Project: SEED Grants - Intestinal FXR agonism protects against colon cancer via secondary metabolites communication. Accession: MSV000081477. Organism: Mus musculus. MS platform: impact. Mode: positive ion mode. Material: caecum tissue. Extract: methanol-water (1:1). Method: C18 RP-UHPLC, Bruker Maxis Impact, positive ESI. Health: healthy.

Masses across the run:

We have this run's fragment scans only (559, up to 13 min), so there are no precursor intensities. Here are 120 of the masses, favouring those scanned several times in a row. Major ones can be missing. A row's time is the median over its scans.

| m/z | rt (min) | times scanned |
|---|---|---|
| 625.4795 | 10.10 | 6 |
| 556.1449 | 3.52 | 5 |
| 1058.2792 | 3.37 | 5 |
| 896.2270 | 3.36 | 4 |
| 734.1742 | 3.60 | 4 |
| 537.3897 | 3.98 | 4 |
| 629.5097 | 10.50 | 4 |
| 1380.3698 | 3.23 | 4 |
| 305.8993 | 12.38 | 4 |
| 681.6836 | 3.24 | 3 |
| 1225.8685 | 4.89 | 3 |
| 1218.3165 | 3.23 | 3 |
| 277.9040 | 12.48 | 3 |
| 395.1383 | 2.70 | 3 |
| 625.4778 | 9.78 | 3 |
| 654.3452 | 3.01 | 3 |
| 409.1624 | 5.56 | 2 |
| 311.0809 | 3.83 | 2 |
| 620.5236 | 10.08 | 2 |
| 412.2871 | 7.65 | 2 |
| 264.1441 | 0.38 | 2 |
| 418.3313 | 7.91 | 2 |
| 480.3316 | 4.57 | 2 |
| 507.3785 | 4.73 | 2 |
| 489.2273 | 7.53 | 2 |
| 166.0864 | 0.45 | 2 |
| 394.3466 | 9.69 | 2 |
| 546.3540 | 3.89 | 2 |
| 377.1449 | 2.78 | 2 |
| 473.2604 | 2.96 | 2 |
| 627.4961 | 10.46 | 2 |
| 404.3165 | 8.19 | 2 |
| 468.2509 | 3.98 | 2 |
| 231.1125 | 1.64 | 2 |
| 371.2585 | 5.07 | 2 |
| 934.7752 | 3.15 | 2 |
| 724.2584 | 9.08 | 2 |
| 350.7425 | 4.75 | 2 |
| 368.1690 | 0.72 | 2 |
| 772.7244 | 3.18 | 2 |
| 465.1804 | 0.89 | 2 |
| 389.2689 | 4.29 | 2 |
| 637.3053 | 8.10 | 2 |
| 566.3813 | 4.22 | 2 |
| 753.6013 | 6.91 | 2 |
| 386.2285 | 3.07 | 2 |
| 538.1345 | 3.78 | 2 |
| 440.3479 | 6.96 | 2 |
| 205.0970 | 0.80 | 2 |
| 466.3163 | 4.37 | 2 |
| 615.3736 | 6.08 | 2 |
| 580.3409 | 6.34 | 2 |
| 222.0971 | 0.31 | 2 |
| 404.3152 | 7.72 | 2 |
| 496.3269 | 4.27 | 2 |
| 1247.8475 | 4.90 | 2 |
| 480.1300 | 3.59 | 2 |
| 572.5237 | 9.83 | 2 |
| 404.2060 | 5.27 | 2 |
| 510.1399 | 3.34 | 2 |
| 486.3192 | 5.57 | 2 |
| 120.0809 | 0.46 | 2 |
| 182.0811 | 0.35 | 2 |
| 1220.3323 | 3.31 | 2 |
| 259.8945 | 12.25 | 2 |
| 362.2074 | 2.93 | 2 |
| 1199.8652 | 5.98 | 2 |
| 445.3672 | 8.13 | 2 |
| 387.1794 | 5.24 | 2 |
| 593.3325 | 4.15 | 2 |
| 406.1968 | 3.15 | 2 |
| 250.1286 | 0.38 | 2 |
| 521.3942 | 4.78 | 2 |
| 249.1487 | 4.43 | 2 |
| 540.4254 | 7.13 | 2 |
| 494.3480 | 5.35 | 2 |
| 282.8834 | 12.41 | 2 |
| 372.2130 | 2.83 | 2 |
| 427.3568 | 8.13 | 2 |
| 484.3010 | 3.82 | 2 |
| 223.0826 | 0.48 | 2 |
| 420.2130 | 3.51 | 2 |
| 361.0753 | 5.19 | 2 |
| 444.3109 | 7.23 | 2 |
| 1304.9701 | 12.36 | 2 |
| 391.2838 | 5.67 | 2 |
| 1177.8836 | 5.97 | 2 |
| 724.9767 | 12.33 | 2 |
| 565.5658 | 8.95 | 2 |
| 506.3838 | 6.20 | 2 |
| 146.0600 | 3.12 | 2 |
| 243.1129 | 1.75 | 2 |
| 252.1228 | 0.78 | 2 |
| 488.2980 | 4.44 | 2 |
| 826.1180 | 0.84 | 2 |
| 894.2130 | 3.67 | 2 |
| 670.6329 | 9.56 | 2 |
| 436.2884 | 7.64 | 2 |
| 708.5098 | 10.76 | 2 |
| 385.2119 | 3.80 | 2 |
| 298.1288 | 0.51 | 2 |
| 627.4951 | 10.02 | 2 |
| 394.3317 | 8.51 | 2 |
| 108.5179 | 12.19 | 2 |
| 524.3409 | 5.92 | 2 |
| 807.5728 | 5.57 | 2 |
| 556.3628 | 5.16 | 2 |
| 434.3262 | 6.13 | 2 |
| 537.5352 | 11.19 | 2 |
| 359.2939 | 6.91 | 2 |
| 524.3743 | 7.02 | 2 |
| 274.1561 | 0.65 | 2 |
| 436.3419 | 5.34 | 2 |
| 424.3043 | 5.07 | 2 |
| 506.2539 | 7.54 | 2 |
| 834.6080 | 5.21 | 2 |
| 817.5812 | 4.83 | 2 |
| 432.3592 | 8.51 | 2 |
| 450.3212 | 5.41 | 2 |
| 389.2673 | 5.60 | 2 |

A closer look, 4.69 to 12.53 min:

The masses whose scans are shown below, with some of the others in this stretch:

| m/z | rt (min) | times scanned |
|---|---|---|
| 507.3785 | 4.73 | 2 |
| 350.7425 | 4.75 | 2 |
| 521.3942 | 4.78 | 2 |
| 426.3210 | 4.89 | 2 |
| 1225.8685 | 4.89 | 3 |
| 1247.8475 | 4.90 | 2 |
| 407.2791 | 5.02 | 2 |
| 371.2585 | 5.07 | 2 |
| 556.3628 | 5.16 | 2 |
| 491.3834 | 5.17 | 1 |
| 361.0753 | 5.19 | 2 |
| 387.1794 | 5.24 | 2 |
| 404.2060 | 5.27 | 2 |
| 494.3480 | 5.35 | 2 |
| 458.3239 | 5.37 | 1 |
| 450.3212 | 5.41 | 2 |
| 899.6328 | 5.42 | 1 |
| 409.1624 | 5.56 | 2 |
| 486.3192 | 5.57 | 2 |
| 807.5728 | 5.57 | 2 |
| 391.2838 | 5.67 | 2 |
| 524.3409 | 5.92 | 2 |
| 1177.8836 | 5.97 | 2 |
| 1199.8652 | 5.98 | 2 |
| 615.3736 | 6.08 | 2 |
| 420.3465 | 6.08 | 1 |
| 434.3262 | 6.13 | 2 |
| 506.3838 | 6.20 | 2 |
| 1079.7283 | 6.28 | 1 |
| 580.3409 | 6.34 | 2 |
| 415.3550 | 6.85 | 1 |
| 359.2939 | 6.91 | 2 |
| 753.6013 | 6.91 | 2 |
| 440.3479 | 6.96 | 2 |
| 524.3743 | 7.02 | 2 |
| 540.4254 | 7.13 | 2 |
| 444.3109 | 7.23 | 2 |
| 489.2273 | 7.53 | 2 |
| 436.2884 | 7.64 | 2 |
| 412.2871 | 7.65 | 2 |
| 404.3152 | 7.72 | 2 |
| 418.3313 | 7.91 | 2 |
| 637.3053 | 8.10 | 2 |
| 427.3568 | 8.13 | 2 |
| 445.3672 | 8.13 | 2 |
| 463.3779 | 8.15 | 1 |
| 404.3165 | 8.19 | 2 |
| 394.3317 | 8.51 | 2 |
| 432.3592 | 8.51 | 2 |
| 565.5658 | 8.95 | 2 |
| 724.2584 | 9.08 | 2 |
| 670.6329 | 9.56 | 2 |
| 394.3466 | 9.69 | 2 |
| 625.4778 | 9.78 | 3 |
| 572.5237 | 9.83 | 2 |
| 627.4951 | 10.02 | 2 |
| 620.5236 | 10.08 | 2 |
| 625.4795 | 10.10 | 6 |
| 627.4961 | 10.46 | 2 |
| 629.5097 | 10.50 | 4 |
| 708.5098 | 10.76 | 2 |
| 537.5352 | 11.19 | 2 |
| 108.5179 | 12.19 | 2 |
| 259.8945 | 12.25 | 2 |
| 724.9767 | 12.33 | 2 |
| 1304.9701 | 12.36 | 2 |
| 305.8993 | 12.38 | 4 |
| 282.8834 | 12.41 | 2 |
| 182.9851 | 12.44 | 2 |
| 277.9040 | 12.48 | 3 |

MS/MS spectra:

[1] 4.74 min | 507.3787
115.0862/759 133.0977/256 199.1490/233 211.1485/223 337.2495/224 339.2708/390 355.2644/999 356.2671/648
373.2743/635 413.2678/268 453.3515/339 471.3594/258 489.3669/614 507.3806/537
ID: Ion C29H51N2O5+, likely [M+H]+ of C29H50N2O5; structure open.
Annotated peaks:
- 115.0862 = C5H11N2O+
- 133.0977 = C5H13N2O2+
- 199.1490 = C15H19+
- 211.1485 = C16H19+
- 337.2495 = C19H33N2O3+ (loss of C10H18O2)
- 373.2743 = C24H37O3+ (loss of C5H14N2O2)
- 471.3594 = C29H47N2O3+ (loss of 2 H2O)
- 489.3669 = C29H49N2O4+ (loss of H2O)
- 507.3806 = C29H51N2O5+ (precursor)

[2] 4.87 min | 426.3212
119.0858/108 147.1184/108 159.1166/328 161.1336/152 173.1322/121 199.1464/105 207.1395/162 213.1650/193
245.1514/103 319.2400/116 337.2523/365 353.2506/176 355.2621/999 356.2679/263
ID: Ion C24H44NO5+, likely [M+NH4]+ of C24H40O5; structure open. Likely class: Steroids and steroid derivatives. A better scan would help confirm this.
Annotated peaks:
- 119.0858 = C9H11+
- 159.1166 = C12H15+
- 173.1322 = C13H17+
- 337.2523 = C24H33O+
- 355.2621 = C24H35O2+

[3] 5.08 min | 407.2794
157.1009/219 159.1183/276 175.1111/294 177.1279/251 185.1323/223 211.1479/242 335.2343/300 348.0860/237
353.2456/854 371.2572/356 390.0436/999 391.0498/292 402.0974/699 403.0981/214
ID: Ion C24H39O5+, likely [M+H]+ of C24H38O5; structure open.

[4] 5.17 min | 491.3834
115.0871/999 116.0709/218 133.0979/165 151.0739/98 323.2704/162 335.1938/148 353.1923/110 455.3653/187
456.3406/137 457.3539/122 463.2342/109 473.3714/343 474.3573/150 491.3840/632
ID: Composition C29H51N2O4+; not identified further.
Annotated peaks:
- 115.0871 = C5H11N2O+
- 116.0709 = C5H10NO2+
- 133.0979 = C5H13N2O2+
- 323.2704 = C19H35N2O2+ (loss of C10H16O2)
- 457.3539 = C29H47NO3+•
- 474.3573 = C29H48NO4+ (loss of NH3)
- 491.3840 = C29H51N2O4+ (precursor)

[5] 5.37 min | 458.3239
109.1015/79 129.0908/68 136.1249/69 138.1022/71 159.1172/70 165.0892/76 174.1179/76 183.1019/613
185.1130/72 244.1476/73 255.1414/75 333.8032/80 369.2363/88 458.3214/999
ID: Composition C26H45NNaO4+; not identified further. This ion alone may not settle the call.
Annotated peaks:
- 109.1015 = C8H13+
- 129.0908 = C7H13O2+
- 159.1172 = C12H15+
- 165.0892 = C8H14NaO2+
- 183.1019 = C10H15O3+
- 458.3214 = C26H45NNaO4+ (precursor)

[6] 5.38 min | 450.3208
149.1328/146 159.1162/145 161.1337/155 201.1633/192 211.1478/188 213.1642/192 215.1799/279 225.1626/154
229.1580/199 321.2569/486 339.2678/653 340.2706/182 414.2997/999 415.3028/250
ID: [M+H]+ of C26H43NO5, probably Glycoursodeoxycholic acid, CC(CCC(=O)NCC(=O)O)C1CCC2C3C(O)CC4CC(O)CCC4(C)C3CCC12C. Likely class: Steroids and steroid derivatives.
Annotated peaks:
- 149.1328 = C11H17+
- 159.1162 = C12H15+
- 201.1633 = C15H21+
- 211.1478 = C16H19+
- 213.1642 = C16H21+
- 215.1799 = C16H23+
- 229.1580 = C16H21O+
- 321.2569 = C24H33+
- 339.2678 = C24H35O+
- 414.2997 = C26H40NO3+ (loss of 2 H2O)
Possible structures for C26H43NO5 [M+H]+ (probability):
- Glycoursodeoxycholic acid, CC(CCC(=O)NCC(=O)O)C1CCC2C3C(O)CC4CC(O)CCC4(C)C3CCC12C 0.82
- glycodeoxycholic acid, CC(CCC(=O)NCC(=O)O)C1CCC2C3CCC4CC(O)CCC4(C)C3CC(O)C12C 0.03
- other 0.15

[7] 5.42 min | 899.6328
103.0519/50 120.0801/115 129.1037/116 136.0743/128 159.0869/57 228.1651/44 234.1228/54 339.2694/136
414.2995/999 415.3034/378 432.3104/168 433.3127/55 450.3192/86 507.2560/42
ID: Elutes with scan 6, and the two masses fit one molecule, C26H43NO5, as [M+H]+ there and [2M+H]+ here. The ion is then C52H87N2O10+.
Annotated peaks:
- 120.0801 = C8H10N+
- 339.2694 = C24H35O+
- 414.2995 = C26H40NO3+
- 432.3104 = C26H42NO4+

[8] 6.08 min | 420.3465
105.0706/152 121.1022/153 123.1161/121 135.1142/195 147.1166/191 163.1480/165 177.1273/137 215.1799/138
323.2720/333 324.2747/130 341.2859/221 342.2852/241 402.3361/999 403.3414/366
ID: Composition C26H46NO3+; not identified further.
Annotated peaks:
- 105.0706 = C8H9+
- 123.1161 = C9H15+
- 147.1166 = C11H15+
- 163.1480 = C12H19+
- 177.1273 = C12H17O+
- 215.1799 = C16H23+
- 402.3361 = C26H44NO2+ (loss of H2O)
Possible structures for C26H45NO3 [M+H]+ (probability):
- Lithocholyl Ethanolamine, CC(CCC(=O)NCCO)C1CCC2C3CCC4CC(O)CCC4(C)C3CCC12C (in silico) 0.06
- CC(CCC(=O)N(C)C)C1CCC2C3CC(O)C4CC(O)CCC4(C)C3CCC12C 0.04
- other 0.90

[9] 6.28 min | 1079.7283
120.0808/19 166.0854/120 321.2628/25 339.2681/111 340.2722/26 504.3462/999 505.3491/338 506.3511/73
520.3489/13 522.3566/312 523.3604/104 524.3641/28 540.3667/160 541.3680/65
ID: Composition C66H99N2O10+; not identified further.
Annotated peaks:
- 166.0854 = C9H12NO2+
- 339.2681 = C24H35O+
- 504.3462 = C33H46NO3+

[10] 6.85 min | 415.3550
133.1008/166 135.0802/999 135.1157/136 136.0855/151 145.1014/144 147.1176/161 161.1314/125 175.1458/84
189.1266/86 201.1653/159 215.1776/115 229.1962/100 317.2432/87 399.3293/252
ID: By mass alone: 145.1014 C11H13+, 135.0802 C9H11O+, 133.1008 C10H13+. No confident formula. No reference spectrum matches.

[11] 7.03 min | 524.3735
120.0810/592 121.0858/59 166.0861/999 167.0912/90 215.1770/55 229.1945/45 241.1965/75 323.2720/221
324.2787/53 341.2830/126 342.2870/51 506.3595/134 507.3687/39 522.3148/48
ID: C33H49NO4, [M+H]+, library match (level 2). SMILES CC(CCC(=O)NC(Cc1ccccc1)C(=O)O)C1CCC2C3CCC4CC(O)CCC4(C)C3CCC12C.
Annotated peaks:
- 120.0810 = C8H10N+ phenylalanine immonium
- 166.0861 = C9H12NO2+
- 229.1945 = C17H25+
- 341.2830 = C24H37O+ (loss of C9H13NO3)

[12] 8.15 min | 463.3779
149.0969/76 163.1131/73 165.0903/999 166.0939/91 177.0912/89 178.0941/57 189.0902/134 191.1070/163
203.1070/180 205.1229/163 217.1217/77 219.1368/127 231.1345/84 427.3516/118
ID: Ion C29H51O4+, likely [M+H]+ of C29H50O4; structure open.
Annotated peaks:
- 149.0969 = C10H13O+
- 165.0903 = C10H13O2+
- 177.0912 = C11H13O2+
- 189.0902 = C12H13O2+
- 191.1070 = C12H15O2+
- 203.1070 = C13H15O2+
- 205.1229 = C13H17O2+
- 217.1217 = C14H17O2+
Possible structures for C29H50O4 [M+H]+ (probability):
- Cc1c(C)c2c(c(C)c1O)CCC(C)(CCCC(C)CCCC(C)(O)CCCC(C)(C)O)O2 0.22
- Cc1c(C)c2c(c(C)c1O)CCC(C)(CCCC(C)CC(O)CC(C)CCCC(C)(C)O)O2 0.05
- CC1=C(C)C(=O)C(CCC(C)(O)CCCC(C)CCCC(C)CCCC(C)CO)=C(C)C1=O 0.04
- other 0.69

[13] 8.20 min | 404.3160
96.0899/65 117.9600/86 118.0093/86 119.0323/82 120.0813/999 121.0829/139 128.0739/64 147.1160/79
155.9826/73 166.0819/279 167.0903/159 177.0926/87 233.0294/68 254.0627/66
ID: Likely Phe-C16:0, CCCCCCCCCCCCCCCC(=O)NC(Cc1ccccc1)C(=O)O or a close isomer (C25H41NO3, [M+H]+). Likely class: Carboxylic acids and derivatives.
Annotated peaks:
- 120.0813 = C8H10N+
- 147.1160 = C11H15+
Possible structures for C25H41NO3 [M+H]+ (probability):
- Phe-C16:0, CCCCCCCCCCCCCCCC(=O)NC(Cc1ccccc1)C(=O)O 0.47
- other 0.53

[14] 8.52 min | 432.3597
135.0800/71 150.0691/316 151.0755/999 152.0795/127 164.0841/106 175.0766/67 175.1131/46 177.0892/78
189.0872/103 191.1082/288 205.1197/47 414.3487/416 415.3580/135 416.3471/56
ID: Losses from the precursor: H2O to 414.3487. By mass alone: 151.0755 C9H11O2+. No confident formula. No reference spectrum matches.

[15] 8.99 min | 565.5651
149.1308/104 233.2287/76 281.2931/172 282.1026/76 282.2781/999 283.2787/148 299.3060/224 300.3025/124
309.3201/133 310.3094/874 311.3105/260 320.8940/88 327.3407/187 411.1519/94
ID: Tentatively N-[2-(hexadecanoylamino)ethyl]octadecanamide, CCCCCCCCCCCCCCCCCC(=O)NCCNC(=O)CCCCCCCCCCCCCCC or a related isomer (C36H72N2O2, [M+H]+). A better scan would help confirm this.
Annotated peaks:
- 282.2781 = C18H36NO+
- 299.3060 = C18H39N2O+
- 310.3094 = C20H40NO+

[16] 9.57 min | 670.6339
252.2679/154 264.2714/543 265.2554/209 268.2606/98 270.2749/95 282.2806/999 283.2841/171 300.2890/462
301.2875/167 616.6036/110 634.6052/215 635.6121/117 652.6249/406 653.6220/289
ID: Composition C41H84NO5+; not identified further. A better scan would help confirm this.

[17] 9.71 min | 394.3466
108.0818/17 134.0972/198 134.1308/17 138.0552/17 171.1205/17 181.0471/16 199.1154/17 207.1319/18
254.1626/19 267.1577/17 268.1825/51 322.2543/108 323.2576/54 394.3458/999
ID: Tentatively DODPA, CC(C)(C)CC(C)(C)c1ccc(Nc2ccc(C(C)(C)CC(C)(C)C)cc2)cc1 or a related isomer (C28H43N, [M+H]+).

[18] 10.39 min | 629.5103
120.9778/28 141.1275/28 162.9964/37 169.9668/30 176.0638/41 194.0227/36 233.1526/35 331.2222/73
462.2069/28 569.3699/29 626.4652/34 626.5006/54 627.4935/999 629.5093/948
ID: Candidate ion formulas, none certain: C35H69N2O7+, score 0.16. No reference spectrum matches.

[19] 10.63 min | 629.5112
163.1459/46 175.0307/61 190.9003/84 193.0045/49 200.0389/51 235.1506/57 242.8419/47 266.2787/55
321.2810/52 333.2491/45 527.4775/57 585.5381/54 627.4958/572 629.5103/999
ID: Best ion formula, uncertain: C38H70NaO5+.

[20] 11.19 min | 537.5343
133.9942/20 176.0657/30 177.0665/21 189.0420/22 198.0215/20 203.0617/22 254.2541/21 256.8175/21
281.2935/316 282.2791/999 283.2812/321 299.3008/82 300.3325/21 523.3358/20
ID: Ion C34H69N2O2+, likely [M+H]+ of C34H68N2O2; structure open. A better scan would help confirm this.
Annotated peaks:
- 282.2791 = C18H36NO+
Possible structures for C34H68N2O2 [M+H]+ (probability):
- N-[2-(hexadecanoylamino)ethyl]hexadecanamide, CCCCCCCCCCCCCCCC(=O)NCCNC(=O)CCCCCCCCCCCCCCC 0.45
- other 0.55

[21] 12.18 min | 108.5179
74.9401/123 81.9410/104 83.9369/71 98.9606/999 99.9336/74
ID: Likely inorganic or metal-containing ion.

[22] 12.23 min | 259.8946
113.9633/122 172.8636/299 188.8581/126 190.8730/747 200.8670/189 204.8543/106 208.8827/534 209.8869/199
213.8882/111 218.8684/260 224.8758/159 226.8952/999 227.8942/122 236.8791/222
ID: Likely inorganic or metal-containing ion.

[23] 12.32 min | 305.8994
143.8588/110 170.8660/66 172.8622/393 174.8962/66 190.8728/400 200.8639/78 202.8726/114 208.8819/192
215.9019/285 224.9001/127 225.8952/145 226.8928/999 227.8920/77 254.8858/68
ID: Likely inorganic or metal-containing ion.

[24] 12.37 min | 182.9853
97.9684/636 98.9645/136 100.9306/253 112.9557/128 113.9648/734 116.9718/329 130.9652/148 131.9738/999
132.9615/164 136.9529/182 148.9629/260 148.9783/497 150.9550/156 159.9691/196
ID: Likely inorganic or metal-containing ion.

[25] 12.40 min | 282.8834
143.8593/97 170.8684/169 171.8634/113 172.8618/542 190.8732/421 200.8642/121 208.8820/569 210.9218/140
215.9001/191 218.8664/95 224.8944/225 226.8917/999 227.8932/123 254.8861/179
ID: Likely inorganic or metal-containing ion.

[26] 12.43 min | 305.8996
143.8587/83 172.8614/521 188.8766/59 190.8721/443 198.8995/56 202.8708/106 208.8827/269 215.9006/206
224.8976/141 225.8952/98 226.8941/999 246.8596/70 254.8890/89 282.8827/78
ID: Likely inorganic or metal-containing ion.

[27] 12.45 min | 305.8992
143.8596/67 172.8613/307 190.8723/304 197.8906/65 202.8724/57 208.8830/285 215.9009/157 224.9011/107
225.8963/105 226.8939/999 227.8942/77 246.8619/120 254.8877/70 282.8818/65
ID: Likely inorganic or metal-containing ion.

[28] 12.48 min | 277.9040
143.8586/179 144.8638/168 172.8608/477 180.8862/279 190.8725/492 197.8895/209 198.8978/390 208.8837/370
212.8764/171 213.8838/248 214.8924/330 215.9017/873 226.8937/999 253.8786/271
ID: Likely inorganic or metal-containing ion.

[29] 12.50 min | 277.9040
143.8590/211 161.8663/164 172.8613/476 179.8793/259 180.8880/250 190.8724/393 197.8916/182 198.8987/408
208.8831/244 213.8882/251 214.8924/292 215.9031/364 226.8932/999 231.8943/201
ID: Likely inorganic or metal-containing ion.

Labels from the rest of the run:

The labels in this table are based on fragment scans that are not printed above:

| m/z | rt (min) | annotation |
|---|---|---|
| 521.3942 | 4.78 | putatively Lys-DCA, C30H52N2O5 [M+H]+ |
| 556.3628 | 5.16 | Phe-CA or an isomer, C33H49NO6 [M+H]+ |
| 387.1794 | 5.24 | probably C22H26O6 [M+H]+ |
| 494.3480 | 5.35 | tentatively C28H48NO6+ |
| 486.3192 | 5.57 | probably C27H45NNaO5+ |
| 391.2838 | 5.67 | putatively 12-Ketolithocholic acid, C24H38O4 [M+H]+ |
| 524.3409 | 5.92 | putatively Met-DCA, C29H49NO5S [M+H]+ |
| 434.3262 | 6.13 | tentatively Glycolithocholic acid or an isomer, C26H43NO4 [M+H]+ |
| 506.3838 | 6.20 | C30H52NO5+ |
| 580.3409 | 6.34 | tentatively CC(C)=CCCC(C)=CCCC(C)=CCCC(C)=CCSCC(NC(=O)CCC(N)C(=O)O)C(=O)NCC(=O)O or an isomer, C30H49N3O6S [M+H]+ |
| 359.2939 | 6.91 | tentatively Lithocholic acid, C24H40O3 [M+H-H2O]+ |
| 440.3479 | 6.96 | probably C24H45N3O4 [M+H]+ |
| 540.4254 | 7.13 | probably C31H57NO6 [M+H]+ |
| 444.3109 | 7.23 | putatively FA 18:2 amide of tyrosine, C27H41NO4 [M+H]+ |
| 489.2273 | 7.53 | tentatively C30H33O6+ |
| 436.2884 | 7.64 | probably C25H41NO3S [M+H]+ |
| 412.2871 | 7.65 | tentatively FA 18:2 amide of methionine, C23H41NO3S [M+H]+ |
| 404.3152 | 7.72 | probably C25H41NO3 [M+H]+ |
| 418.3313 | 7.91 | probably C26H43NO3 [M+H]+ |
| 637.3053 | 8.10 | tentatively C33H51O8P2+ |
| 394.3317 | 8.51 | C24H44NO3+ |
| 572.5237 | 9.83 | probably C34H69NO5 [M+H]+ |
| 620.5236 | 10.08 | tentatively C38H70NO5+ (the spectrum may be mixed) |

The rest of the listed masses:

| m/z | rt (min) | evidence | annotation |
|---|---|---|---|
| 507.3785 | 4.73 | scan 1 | probably C29H50N2O5 [M+H]+ |
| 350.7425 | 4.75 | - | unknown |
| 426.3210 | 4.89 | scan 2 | probably C24H40O5 [M+NH4]+ |
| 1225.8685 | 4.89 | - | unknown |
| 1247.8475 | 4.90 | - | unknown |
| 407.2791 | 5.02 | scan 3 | probably C24H38O5 [M+H]+ |
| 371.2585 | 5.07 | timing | probably [M+H-2H2O]+ of the molecule that gives 407.2791 (C24H38O5) |
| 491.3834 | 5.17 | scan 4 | C29H51N2O4+ |
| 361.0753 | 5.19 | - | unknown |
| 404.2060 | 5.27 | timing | probably [M+NH4]+ of the molecule that gives 387.1794 (C22H26O6) |
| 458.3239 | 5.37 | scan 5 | probably C26H45NNaO4+ |
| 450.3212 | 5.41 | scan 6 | likely Glycoursodeoxycholic acid, C26H43NO5 [M+H]+ |
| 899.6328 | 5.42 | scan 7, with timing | probably [2M+H]+ of the molecule that gives 450.3212 (likely Glycoursodeoxycholic acid) |
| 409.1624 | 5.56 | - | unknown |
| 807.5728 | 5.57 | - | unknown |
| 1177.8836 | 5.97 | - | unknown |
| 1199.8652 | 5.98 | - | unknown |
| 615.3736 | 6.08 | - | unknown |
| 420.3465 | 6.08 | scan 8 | C26H46NO3+ |
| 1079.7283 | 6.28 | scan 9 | C66H99N2O10+ |
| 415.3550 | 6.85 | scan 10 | unknown |
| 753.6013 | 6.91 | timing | probably [2M+H]+ of the molecule that gives 359.2939 (tentatively Lithocholic acid) |
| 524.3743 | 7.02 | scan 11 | putatively CC(CCC(=O)NC(Cc1ccccc1)C(=O)O)C1CCC2C3CCC4CC(O)CCC4(C)C3CCC12C, C33H49NO4 [M+H]+ |
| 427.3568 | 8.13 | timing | probably [M+H-2H2O]+ of the molecule that gives 463.3779 (C29H50O4) |
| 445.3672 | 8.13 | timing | probably [M+H-H2O]+ of the molecule that gives 463.3779 (C29H50O4) |
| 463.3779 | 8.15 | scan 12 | probably C29H50O4 [M+H]+ |
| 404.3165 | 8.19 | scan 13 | likely Phe-C16:0 or an isomer, C25H41NO3 [M+H]+ |
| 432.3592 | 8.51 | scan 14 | unknown |
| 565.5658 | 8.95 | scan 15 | tentatively N-[2-(hexadecanoylamino)ethyl]octadecanamide or an isomer, C36H72N2O2 [M+H]+, usually a lab contaminant |
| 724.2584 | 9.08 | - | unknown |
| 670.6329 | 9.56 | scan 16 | probably C41H84NO5+ |
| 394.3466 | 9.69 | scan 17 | tentatively DODPA or an isomer, C28H43N [M+H]+, usually a lab contaminant |
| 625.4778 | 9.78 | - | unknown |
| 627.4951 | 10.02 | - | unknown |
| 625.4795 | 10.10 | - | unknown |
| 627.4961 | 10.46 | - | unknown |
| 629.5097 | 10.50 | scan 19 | tentatively C38H70NaO5+ |
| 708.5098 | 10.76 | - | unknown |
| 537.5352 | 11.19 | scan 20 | probably C34H68N2O2 [M+H]+ |
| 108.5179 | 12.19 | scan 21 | probably an inorganic or metal-containing ion |
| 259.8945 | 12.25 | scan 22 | probably an inorganic or metal-containing ion |
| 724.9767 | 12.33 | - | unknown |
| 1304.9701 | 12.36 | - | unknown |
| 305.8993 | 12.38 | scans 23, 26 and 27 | probably an inorganic or metal-containing ion |
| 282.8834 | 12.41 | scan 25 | probably an inorganic or metal-containing ion |
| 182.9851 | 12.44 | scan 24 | probably an inorganic or metal-containing ion |
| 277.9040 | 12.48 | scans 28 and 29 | probably an inorganic or metal-containing ion |

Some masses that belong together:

- At 5.02 min, 2 masses probably come from one molecule, C24H38O5: 407.2791 [M+H]+ and 371.2585 [M+H-2H2O]+.
- At 5.24 min, 2 masses probably come from one molecule, C22H26O6: 387.1794 [M+H]+ and 404.2060 [M+NH4]+.
- At 5.41 min, 2 masses probably come from one molecule, likely Glycoursodeoxycholic acid (C26H43NO5): 450.3212 [M+H]+ and 899.6328 [2M+H]+.
- At 6.91 min, 2 masses probably come from one molecule, tentatively Lithocholic acid (C24H40O3): 359.2939 [M+H-H2O]+ and 753.6013 [2M+H]+.
- At 8.15 min, 3 masses probably come from one molecule, C29H50O4: 463.3779 [M+H]+, 445.3672 [M+H-H2O]+ and 427.3568 [M+H-2H2O]+.